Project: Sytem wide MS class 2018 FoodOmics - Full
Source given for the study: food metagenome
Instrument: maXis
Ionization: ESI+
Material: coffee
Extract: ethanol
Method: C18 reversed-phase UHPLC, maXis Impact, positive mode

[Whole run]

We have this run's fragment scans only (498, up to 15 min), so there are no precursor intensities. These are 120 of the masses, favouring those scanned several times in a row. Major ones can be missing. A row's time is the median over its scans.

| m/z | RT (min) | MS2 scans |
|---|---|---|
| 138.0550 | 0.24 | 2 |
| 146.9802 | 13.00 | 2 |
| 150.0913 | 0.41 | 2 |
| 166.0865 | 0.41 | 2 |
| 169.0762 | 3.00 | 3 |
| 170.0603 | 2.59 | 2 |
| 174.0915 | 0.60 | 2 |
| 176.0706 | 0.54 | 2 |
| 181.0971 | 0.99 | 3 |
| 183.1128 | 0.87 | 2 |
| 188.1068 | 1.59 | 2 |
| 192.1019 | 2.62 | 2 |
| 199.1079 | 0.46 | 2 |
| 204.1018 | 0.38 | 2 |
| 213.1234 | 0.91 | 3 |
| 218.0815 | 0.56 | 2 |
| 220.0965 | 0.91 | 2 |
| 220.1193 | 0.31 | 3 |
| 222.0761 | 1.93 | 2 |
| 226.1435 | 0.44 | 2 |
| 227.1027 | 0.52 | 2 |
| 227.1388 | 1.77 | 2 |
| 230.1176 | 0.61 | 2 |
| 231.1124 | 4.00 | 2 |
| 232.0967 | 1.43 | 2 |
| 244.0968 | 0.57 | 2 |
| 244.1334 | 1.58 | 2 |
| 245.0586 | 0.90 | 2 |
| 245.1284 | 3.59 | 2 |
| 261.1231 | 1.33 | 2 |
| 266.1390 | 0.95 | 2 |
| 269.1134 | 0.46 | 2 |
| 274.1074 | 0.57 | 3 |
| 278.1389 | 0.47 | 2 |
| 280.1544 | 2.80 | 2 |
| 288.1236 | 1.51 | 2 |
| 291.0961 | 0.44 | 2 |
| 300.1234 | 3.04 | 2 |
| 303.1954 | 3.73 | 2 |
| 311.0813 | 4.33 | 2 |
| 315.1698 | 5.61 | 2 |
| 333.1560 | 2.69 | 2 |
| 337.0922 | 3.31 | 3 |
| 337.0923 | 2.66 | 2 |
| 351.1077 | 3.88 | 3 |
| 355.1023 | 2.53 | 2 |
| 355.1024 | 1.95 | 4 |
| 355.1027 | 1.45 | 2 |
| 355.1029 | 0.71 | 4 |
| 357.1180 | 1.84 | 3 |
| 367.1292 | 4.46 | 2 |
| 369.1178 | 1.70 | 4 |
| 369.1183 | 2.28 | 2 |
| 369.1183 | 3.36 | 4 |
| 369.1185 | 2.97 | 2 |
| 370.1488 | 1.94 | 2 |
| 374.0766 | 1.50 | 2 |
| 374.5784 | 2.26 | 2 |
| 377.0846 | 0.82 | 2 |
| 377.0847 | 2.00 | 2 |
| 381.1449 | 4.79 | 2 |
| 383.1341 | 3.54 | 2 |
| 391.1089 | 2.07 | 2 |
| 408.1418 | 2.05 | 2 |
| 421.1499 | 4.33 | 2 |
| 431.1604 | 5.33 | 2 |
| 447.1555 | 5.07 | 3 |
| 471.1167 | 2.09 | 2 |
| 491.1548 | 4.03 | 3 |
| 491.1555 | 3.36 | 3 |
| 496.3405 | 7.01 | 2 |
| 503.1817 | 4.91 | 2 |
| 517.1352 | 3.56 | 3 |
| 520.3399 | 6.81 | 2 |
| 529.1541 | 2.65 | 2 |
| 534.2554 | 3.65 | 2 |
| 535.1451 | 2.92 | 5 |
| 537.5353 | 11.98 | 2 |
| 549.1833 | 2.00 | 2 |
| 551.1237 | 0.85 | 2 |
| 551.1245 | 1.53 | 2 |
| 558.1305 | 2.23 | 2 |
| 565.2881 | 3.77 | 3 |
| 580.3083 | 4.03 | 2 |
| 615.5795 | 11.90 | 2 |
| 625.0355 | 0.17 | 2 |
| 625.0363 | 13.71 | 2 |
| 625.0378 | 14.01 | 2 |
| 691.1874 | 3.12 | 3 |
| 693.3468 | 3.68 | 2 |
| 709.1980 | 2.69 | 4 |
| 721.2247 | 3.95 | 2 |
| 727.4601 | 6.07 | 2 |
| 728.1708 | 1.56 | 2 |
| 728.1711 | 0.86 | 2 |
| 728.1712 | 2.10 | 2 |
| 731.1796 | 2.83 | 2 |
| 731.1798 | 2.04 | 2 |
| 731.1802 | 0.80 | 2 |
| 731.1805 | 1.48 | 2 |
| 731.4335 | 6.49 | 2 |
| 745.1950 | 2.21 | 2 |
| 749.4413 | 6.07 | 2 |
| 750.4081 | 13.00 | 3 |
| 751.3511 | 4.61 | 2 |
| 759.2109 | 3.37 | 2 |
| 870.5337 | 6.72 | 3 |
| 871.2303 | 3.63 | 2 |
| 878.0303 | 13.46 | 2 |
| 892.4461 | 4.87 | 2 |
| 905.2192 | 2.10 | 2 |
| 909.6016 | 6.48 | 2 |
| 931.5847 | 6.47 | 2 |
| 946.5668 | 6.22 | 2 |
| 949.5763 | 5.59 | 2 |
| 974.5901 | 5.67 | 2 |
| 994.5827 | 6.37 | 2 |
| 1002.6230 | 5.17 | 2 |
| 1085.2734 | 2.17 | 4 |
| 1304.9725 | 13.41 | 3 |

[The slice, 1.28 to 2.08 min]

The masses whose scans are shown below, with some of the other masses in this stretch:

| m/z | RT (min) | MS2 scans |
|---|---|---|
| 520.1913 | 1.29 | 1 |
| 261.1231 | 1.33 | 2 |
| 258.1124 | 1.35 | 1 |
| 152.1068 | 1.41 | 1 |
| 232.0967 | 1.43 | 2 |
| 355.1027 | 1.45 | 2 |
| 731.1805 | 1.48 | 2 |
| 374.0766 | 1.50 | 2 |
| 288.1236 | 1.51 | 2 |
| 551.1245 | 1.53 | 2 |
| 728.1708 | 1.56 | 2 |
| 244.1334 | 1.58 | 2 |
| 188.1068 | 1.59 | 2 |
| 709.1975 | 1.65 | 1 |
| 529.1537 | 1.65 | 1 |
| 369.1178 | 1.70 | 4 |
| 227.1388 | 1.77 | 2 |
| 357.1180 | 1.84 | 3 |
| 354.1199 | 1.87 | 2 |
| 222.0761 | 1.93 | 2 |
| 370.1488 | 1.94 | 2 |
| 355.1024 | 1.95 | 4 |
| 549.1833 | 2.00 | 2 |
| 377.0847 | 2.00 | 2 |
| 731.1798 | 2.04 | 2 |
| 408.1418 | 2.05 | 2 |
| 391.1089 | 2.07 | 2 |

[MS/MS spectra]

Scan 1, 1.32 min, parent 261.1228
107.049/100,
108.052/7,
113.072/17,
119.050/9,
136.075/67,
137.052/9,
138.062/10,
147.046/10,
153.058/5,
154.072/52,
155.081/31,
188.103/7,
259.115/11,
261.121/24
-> By mass alone: 136.075 C8H10NO+, 107.049 C7H7O+.

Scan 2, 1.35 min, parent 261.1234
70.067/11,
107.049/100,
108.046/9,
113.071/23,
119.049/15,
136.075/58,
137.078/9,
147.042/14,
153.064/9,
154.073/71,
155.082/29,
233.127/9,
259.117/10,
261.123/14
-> [M+H]+ of C14H16N2O3; best candidate, uncertain: cyclo(Phe-4-Hyp), O=C1C(Cc2ccccc2)N=C(O)C2CC(O)CN12. The call may need more than this one scan.
Possible structures for C14H16N2O3 [M+H]+ (probability):
cyclo(Phe-4-Hyp), O=C1C(Cc2ccccc2)N=C(O)C2CC(O)CN12: 0.53
cyclo(-L-Phe-D-6-Hyp), O=C1C(Cc2ccccc2)N=C(O)C2(O)CCCN12: 0.03
something else: 0.44
Peak formulas, by exact mass:
m/z 107.049 C7H7O+
m/z 113.071 C5H9N2O+
m/z 119.049 C8H7O+
m/z 136.075 C8H10NO+
m/z 154.073 C7H10N2O2+•
m/z 155.082 C7H11N2O2+

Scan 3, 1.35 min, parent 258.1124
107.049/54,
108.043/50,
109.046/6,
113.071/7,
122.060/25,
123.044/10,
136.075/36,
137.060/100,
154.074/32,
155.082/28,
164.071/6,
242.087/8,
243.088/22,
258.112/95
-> Ion C15H16NO3+, likely [M+H]+ of C15H15NO3; structure open.
Peak formulas, by exact mass:
m/z 107.049 C7H7O+
m/z 122.060 C7H8NO+
m/z 123.044 C7H7O2+
m/z 137.060 C8H9O2+
m/z 164.071 C9H10NO2+ (C6H6O lost)
m/z 258.112 C15H16NO3+ precursor

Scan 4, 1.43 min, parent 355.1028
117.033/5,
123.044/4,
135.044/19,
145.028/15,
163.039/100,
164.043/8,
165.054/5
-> Chlorogenic Acid, C16H18O9, [M+H]+, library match (level 2). SMILES O=C(C=Cc1ccc(O)c(O)c1)OC1CC(O)(C(=O)O)CC(O)C1O The isomer Cryptochlorogenic acid (O=C(C=Cc1ccc(O)c(O)c1)OC1C(O)CC(O)(C(=O)O)CC1O) fits about as well.
Peak formulas, by exact mass:
m/z 117.033 C8H5O+
m/z 135.044 C8H7O2+
m/z 145.028 C9H5O2+

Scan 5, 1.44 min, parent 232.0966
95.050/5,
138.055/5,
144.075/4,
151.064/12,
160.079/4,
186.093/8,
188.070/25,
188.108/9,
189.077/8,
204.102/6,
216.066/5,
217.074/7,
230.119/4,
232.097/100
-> Composition C13H14NO3+; not identified further. This scan alone may not settle the call.
Peak formulas, by exact mass:
m/z 95.050 C6H7O+
m/z 138.055 C7H8NO2+ (C6H6O lost)
m/z 151.064 C8H9NO2+•
m/z 188.070 C11H10NO2+ (C2H4O lost)
m/z 204.102 C12H14NO2+ (CO lost)
m/z 216.066 C12H10NO3+ (CH4 lost)
m/z 217.074 C12H11NO3+•
m/z 232.097 C13H14NO3+ precursor

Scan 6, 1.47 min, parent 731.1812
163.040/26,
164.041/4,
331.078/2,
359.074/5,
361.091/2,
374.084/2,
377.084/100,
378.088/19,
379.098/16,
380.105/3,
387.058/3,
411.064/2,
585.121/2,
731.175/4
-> Elutes with scan 4, and the two masses fit one molecule, C16H18O9, as [M+H]+ there and [2M+Na]+ here. That would make the ion C32H36NaO18+.
Peak formulas, by exact mass:
m/z 359.074 C16H16NaO8+
m/z 377.084 C16H18NaO9+
m/z 731.175 C32H36NaO18+ precursor

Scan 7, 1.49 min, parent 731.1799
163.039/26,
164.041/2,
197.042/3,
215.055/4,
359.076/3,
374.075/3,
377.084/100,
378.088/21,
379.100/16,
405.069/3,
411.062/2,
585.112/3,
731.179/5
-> Comes out with scan 4, and the two masses fit one molecule, C16H18O9, as [M+H]+ there and [2M+Na]+ here. That would make the ion C32H36NaO18+.
Peak formulas, by exact mass:
m/z 215.055 C9H11O6+
m/z 377.084 C16H18NaO9+
m/z 379.100 C16H20NaO9+
m/z 731.179 C32H36NaO18+ precursor

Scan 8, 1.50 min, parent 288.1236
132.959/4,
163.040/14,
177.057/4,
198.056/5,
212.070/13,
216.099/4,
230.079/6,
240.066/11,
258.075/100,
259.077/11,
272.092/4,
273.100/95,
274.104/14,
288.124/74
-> Ion C16H18NO4+, likely [M+H]+ of C16H17NO4; structure open.

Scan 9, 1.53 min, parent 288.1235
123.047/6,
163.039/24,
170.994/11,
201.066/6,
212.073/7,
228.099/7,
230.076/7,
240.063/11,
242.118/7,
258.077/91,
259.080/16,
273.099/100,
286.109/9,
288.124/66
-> Tentative formulas, best first: C16H18NO4+ 0.93. Top candidate: [M+H]+ of C16H17NO4. Assuming C16H18NO4+: peaks explained: 258.077 C14H12NO4+, 242.118 C15H16NO2+.

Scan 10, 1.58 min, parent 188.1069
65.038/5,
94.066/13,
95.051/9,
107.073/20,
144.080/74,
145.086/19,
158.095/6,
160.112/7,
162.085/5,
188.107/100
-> Ion formula probably C12H14NO+. The call may need more than this one scan.
Peak formulas, by exact mass:
m/z 65.038 C5H5+
m/z 94.066 C6H8N+ (C6H6O lost)
m/z 107.073 C7H9N+•
m/z 144.080 C10H10N+ (C2H4O lost)
m/z 160.112 C11H14N+ (CO lost)
m/z 188.107 C12H14NO+ precursor

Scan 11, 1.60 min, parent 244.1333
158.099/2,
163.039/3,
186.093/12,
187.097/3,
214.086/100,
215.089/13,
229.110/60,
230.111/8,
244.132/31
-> Tentative formulas, best first: C15H18NO2+ 0.94. Top candidate: [M+H]+ of C15H17NO2.

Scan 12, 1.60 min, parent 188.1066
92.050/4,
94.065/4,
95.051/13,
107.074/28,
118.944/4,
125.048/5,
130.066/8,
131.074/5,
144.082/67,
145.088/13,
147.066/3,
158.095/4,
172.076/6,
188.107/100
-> By mass alone: 130.066 C9H8N+, 94.065 C6H8N+, 92.050 C6H6N+.

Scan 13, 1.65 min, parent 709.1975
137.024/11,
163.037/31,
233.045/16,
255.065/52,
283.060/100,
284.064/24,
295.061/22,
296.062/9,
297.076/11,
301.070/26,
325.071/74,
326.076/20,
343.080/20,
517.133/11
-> Composition C32H37O18+; not identified further.
Peak formulas, by exact mass:
m/z 137.024 C7H5O3+
m/z 233.045 C12H9O5+
m/z 255.065 C15H11O4+
m/z 283.060 C16H11O5+
m/z 295.061 C17H11O5+
m/z 297.076 C17H13O5+
m/z 325.071 C18H13O6+
m/z 517.133 C25H25O12+

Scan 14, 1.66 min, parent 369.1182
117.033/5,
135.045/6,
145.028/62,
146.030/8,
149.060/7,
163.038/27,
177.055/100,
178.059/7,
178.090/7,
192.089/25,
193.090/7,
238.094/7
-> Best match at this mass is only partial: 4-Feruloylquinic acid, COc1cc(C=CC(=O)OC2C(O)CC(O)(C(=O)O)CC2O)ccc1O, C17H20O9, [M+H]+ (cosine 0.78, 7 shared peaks).

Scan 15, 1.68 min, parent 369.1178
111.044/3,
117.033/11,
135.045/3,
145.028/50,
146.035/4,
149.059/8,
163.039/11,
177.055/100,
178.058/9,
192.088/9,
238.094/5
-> 3-O-Feruloylquinic acid, COc1cc(C=CC(=O)OC2CC(O)(C(=O)O)CC(O)C2O)ccc1O or a close isomer (C17H20O9, [M+H]+).
Possible structures for C17H20O9 [M+H]+ (probability):
3-O-Feruloylquinic acid, COc1cc(C=CC(=O)OC2CC(O)(C(=O)O)CC(O)C2O)ccc1O: 0.38
COc1ccc(C=CC(=O)OC2CC(O)(C(=O)O)CC(O)C2O)cc1O: 0.08
4-Feruloylquinic acid, COc1cc(C=CC(=O)OC2C(O)CC(O)(C(=O)O)CC2O)ccc1O: 0.04
something else: 0.50
Peak formulas, by exact mass:
m/z 117.033 C8H5O+
m/z 145.028 C9H5O2+
m/z 149.059 C9H9O2+
m/z 177.055 C10H9O3+

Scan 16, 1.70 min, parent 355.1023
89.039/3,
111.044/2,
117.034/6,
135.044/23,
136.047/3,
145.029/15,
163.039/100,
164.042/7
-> Neutral formula C16H18O9 ([M+H]+); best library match Chlorogenic Acid, SMILES C(=O)(C=Cc1ccc(O)c(O)c1)OC1CC(O)(C(=O)O)CC(O)C1O. Could also be Cryptochlorogenic acid (O=C(C=Cc1ccc(O)c(O)c1)OC1C(O)CC(O)(C(=O)O)CC1O).
Peak formulas, by exact mass:
m/z 89.039 C7H5+
m/z 117.034 C8H5O+
m/z 135.044 C8H7O2+
m/z 145.029 C9H5O2+

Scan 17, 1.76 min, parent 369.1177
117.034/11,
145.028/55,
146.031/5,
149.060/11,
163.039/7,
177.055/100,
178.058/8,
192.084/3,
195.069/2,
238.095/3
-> 3-O-Feruloylquinic acid, COc1cc(C=CC(=O)OC2CC(O)(C(=O)O)CC(O)C2O)ccc1O or a close isomer (C17H20O9, [M+H]+).
Possible structures for C17H20O9 [M+H]+ (probability):
3-O-Feruloylquinic acid, COc1cc(C=CC(=O)OC2CC(O)(C(=O)O)CC(O)C2O)ccc1O: 0.38
COc1ccc(C=CC(=O)OC2CC(O)(C(=O)O)CC(O)C2O)cc1O: 0.08
4-Feruloylquinic acid, COc1cc(C=CC(=O)OC2C(O)CC(O)(C(=O)O)CC2O)ccc1O: 0.04
something else: 0.50
Peak formulas, by exact mass:
m/z 117.034 C8H5O+
m/z 145.028 C9H5O2+
m/z 149.060 C9H9O2+
m/z 177.055 C10H9O3+

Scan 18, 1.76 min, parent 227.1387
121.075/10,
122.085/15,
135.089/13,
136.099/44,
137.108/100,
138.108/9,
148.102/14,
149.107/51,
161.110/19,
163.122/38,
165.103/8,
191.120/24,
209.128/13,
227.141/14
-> Ion C11H19N2O3+, likely [M+H]+ of C11H18N2O3; structure open.
Peak formulas, by exact mass:
m/z 121.075 C7H9N2+
m/z 122.085 C7H10N2+•
m/z 136.099 C8H12N2+•
m/z 137.108 C8H13N2+ (C3H6O3 lost)
m/z 149.107 C9H13N2+ (C2H6O3 lost)
m/z 163.122 C10H15N2+ (CH2O2 + H2O lost)
m/z 165.103 C9H13N2O+ (C2H6O2 lost)
m/z 209.128 C11H17N2O2+ (H2O lost)
m/z 227.141 C11H19N2O3+ precursor

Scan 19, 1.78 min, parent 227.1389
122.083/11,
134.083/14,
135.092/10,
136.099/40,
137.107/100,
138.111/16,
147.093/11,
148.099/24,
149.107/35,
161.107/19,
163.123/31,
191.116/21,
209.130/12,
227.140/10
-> Ion C11H19N2O3+, likely [M+H]+ of C11H18N2O3; structure open.
Peak formulas, by exact mass:
m/z 122.083 C7H10N2+•
m/z 135.092 C8H11N2+ (C3H8O3 lost)
m/z 136.099 C8H12N2+•
m/z 137.107 C8H13N2+ (C3H6O3 lost)
m/z 147.093 C9H11N2+
m/z 148.099 C9H12N2+•
m/z 149.107 C9H13N2+ (C2H6O3 lost)
m/z 161.107 C10H13N2+
m/z 163.123 C10H15N2+ (CH2O2 + H2O lost)
m/z 227.140 C11H19N2O3+ precursor

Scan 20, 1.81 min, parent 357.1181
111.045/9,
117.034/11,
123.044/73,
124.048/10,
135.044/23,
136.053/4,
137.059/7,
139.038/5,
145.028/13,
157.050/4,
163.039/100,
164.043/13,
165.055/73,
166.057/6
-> Ion C16H21O9+, likely [M+H]+ of C16H20O9; structure open.
Peak formulas, by exact mass:
m/z 111.045 C6H7O2+
m/z 117.034 C8H5O+
m/z 123.044 C7H7O2+
m/z 135.044 C8H7O2+
m/z 145.028 C9H5O2+
m/z 165.055 C9H9O3+

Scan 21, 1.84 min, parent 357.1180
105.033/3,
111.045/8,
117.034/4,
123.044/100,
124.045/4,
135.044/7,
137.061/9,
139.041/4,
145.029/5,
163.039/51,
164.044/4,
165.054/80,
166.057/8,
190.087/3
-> [M+H]+ of C16H20O9; a weak lead is O=C(CCc1ccc(O)c(O)c1)OC1CC(O)(C(=O)O)CC(O)C1O or something close to it.
Possible structures for C16H20O9 [M+H]+ (probability):
O=C(CCc1ccc(O)c(O)c1)OC1CC(O)(C(=O)O)CC(O)C1O: 0.36
O=C(CCc1ccc(O)c(O)c1)OC1C(O)CC(O)(C(=O)O)CC1O (in silico): 0.03
something else: 0.61
Peak formulas, by exact mass:
m/z 123.044 C7H7O2+
m/z 135.044 C8H7O2+
m/z 137.061 C8H9O2+
m/z 145.029 C9H5O2+
m/z 165.054 C9H9O3+

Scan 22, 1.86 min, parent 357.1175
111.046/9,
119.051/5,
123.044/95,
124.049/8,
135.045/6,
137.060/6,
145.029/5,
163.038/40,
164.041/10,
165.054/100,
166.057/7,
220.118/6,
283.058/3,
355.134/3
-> [M+H]+ of C16H20O9; a weak lead is O=C(CCc1ccc(O)c(O)c1)OC1CC(O)(C(=O)O)CC(O)C1O or something close to it. Class: Organooxygen compounds.
Possible structures for C16H20O9 [M+H]+ (probability):
O=C(CCc1ccc(O)c(O)c1)OC1CC(O)(C(=O)O)CC(O)C1O: 0.36
O=C(CCc1ccc(O)c(O)c1)OC1C(O)CC(O)(C(=O)O)CC1O (in silico): 0.03
something else: 0.61
Peak formulas, by exact mass:
m/z 123.044 C7H7O2+
m/z 135.045 C8H7O2+
m/z 137.060 C8H9O2+
m/z 145.029 C9H5O2+
m/z 165.054 C9H9O3+

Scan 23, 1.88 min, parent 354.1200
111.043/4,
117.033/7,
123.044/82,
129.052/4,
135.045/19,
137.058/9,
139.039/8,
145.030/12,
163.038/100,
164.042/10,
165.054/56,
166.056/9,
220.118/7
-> By mass alone: 139.039 C7H7O3+, 123.044 C7H7O2+, 117.033 C8H5O+.

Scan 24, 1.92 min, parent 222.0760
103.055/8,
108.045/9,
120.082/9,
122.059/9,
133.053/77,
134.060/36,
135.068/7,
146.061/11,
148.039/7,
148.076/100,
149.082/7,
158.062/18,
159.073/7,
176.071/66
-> Ion C11H12NO4+, likely [M+H]+ of C11H11NO4; structure open.
Possible structures for C11H11NO4 [M+H]+ (probability):
1-(4-hydroxyphenyl)-5-oxopyrrolidine-2-carboxylic acid, O=C(O)C1CCC(=O)N1c1ccc(O)cc1: 0.31
O=C(O)C1CCc2ccc(O)cc2NC1=O: 0.07
O=C1CCC(C(=O)O)c2cc(O)ccc2N1: 0.04
O=C1CCC(C(=O)O)Nc2ccc(O)cc21 (in silico): 0.03
something else: 0.55
Peak formulas, by exact mass:
m/z 103.055 C8H7+
m/z 108.045 C6H6NO+
m/z 120.082 C8H10N+
m/z 133.053 C8H7NO+•
m/z 134.060 C8H8NO+ (C3H4O3 lost)
m/z 146.061 C9H8NO+ (C2H4O3 lost)
m/z 148.039 C8H6NO2+ (C3H6O2 lost)
m/z 148.076 C9H10NO+ (C2H2O3 lost)
m/z 176.071 C10H10NO2+ (CH2O2 lost)

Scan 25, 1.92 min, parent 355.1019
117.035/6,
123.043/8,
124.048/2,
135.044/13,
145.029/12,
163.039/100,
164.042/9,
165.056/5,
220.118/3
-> Neutral formula C16H18O9 ([M+H]+); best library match Chlorogenic Acid, SMILES O=C(C=Cc1ccc(O)c(O)c1)OC1CC(O)(C(=O)O)CC(O)C1O. Could also be Cryptochlorogenic acid (O=C(C=Cc1ccc(O)c(O)c1)OC1C(O)CC(O)(C(=O)O)CC1O).
Peak formulas, by exact mass:
m/z 135.044 C8H7O2+
m/z 145.029 C9H5O2+

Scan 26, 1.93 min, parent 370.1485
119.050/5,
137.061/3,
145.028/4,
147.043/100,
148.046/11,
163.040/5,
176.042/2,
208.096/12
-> Ion C17H24NO8+, likely [M+H]+ of C17H23NO8; structure open.
Possible structures for C17H23NO8 [M+H]+ (probability):
O=C(C=Cc1ccc(O)cc1)NCCOC1OC(CO)C(O)C(O)C1O (in silico): 0.11
O=C(C=Cc1ccc(OC2OC(CO)C(O)C(O)C2O)cc1)NCCO (in silico): 0.08
something else: 0.81
Peak formulas, by exact mass:
m/z 119.050 C8H7O+
m/z 147.043 C9H7O2+
m/z 208.096 C11H14NO3+

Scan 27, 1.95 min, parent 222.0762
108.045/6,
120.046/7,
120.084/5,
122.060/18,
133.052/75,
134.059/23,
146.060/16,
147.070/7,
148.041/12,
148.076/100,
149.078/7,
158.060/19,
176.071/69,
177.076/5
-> Ion C11H12NO4+, likely [M+H]+ of C11H11NO4; structure open.
Possible structures for C11H11NO4 [M+H]+ (probability):
1-(4-hydroxyphenyl)-5-oxopyrrolidine-2-carboxylic acid, O=C(O)C1CCC(=O)N1c1ccc(O)cc1: 0.31
O=C(O)C1CCc2ccc(O)cc2NC1=O: 0.07
O=C1CCC(C(=O)O)c2cc(O)ccc2N1: 0.04
O=C1CCC(C(=O)O)Nc2ccc(O)cc21 (in silico): 0.03
something else: 0.55
Peak formulas, by exact mass:
m/z 108.045 C6H6NO+
m/z 122.060 C7H8NO+
m/z 133.052 C8H7NO+•
m/z 134.059 C8H8NO+ (C3H4O3 lost)
m/z 146.060 C9H8NO+ (C2H4O3 lost)
m/z 148.076 C9H10NO+ (C2H2O3 lost)
m/z 158.060 C10H8NO+ (CH2O2 + H2O lost)
m/z 176.071 C10H10NO2+ (CH2O2 lost)

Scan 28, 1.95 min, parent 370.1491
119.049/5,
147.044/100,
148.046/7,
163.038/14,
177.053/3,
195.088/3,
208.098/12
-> Ion C17H24NO8+, likely [M+H]+ of C17H23NO8; structure open.
Possible structures for C17H23NO8 [M+H]+ (probability):
O=C(C=Cc1ccc(O)cc1)NCCOC1OC(CO)C(O)C(O)C1O (in silico): 0.11
O=C(C=Cc1ccc(OC2OC(CO)C(O)C(O)C2O)cc1)NCCO (in silico): 0.08
something else: 0.81
Peak formulas, by exact mass:
m/z 119.049 C8H7O+
m/z 147.044 C9H7O2+
m/z 208.098 C11H14NO3+

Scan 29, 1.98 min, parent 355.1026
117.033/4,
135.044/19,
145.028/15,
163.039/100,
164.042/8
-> Putatively Chlorogenic Acid (C16H18O9, [M+H]+): O=C(C=Cc1ccc(O)c(O)c1)OC1CC(O)(C(=O)O)CC(O)C1O The isomer Cryptochlorogenic acid (O=C(C=Cc1ccc(O)c(O)c1)OC1C(O)CC(O)(C(=O)O)CC1O) fits about as well.
Peak formulas, by exact mass:
m/z 117.033 C8H5O+
m/z 135.044 C8H7O2+
m/z 145.028 C9H5O2+

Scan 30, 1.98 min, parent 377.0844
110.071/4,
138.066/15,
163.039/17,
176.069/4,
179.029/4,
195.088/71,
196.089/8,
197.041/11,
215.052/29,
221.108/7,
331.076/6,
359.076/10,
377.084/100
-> This mass peaks at the same time as that of scan 16, and the two masses fit one molecule, C16H18O9, as [M+H]+ there and [M+Na]+ here. The ion is then C16H18NaO9+.

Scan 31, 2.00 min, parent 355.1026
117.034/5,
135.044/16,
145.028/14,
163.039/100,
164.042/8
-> [M+H]+ of Chlorogenic Acid (C16H18O9); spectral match. C1(O)CC(O)(C(=O)O)CC(OC(=O)C=Cc2ccc(O)c(O)c2)C1O Alternative with the same formula: Cryptochlorogenic acid (O=C(C=Cc1ccc(O)c(O)c1)OC1C(O)CC(O)(C(=O)O)CC1O).
Peak formulas, by exact mass:
m/z 117.034 C8H5O+
m/z 135.044 C8H7O2+
m/z 145.028 C9H5O2+

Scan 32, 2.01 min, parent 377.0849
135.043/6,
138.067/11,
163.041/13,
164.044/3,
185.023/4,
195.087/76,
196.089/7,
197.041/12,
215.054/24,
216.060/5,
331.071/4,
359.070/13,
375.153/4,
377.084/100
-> This mass peaks at the same time as that of scan 16, and the two masses fit one molecule, C16H18O9, as [M+H]+ there and [M+Na]+ here. That would make the ion C16H18NaO9+.

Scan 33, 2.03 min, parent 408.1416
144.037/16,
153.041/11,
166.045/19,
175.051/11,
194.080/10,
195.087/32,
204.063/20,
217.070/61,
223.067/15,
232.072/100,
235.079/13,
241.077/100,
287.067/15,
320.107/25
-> Tentative formulas, best first: C19H26N3O3S2+ 0.12.

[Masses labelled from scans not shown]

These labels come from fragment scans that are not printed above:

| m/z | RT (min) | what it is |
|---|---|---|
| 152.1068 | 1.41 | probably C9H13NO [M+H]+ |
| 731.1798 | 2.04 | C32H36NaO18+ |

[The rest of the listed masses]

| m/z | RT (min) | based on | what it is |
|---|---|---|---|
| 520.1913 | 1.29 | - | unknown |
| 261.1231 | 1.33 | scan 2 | tentatively cyclo(Phe-4-Hyp), C14H16N2O3 [M+H]+ |
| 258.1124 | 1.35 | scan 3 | probably C15H15NO3 [M+H]+ |
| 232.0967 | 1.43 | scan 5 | probably C13H14NO3+ |
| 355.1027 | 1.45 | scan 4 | putatively Chlorogenic Acid or an isomer, C16H18O9 [M+H]+ |
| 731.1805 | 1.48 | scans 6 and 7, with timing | probably [2M+Na]+ of the molecule that gives 355.1027 (putatively Chlorogenic Acid or an isomer) |
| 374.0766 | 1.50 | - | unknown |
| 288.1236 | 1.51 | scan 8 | probably C16H17NO4 [M+H]+ |
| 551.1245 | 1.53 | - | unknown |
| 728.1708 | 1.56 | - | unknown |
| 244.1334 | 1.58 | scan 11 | unknown |
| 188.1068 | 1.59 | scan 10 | tentatively C12H14NO+ |
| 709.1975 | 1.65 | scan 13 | C32H37O18+ |
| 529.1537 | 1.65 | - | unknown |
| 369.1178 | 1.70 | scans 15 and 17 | 3-O-Feruloylquinic acid or an isomer, C17H20O9 [M+H]+ |
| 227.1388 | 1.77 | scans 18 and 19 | probably C11H18N2O3 [M+H]+ |
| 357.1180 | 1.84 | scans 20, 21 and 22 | tentatively O=C(CCc1ccc(O)c(O)c1)OC1CC(O)(C(=O)O)CC(O)C1O or an isomer, C16H20O9 [M+H]+ |
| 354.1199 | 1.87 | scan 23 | unknown |
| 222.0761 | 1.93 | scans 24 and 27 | probably C11H11NO4 [M+H]+ |
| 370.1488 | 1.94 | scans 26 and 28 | probably C17H23NO8 [M+H]+ |
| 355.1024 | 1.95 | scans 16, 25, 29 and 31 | putatively Chlorogenic Acid or an isomer, C16H18O9 [M+H]+ |
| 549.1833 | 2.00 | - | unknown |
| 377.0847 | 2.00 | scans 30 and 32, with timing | probably [M+Na]+ of the molecule that gives 355.1024 (putatively Chlorogenic Acid or an isomer) |
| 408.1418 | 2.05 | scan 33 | unknown |
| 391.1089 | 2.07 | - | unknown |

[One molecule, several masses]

- At 1.45 min, 2 masses probably come from one molecule, putatively Chlorogenic Acid or an isomer (C16H18O9): 355.1027 [M+H]+ and 731.1805 [2M+Na]+.
- At 1.95 min, 2 masses probably come from one molecule, putatively Chlorogenic Acid or an isomer (C16H18O9): 355.1024 [M+H]+ and 377.0847 [M+Na]+.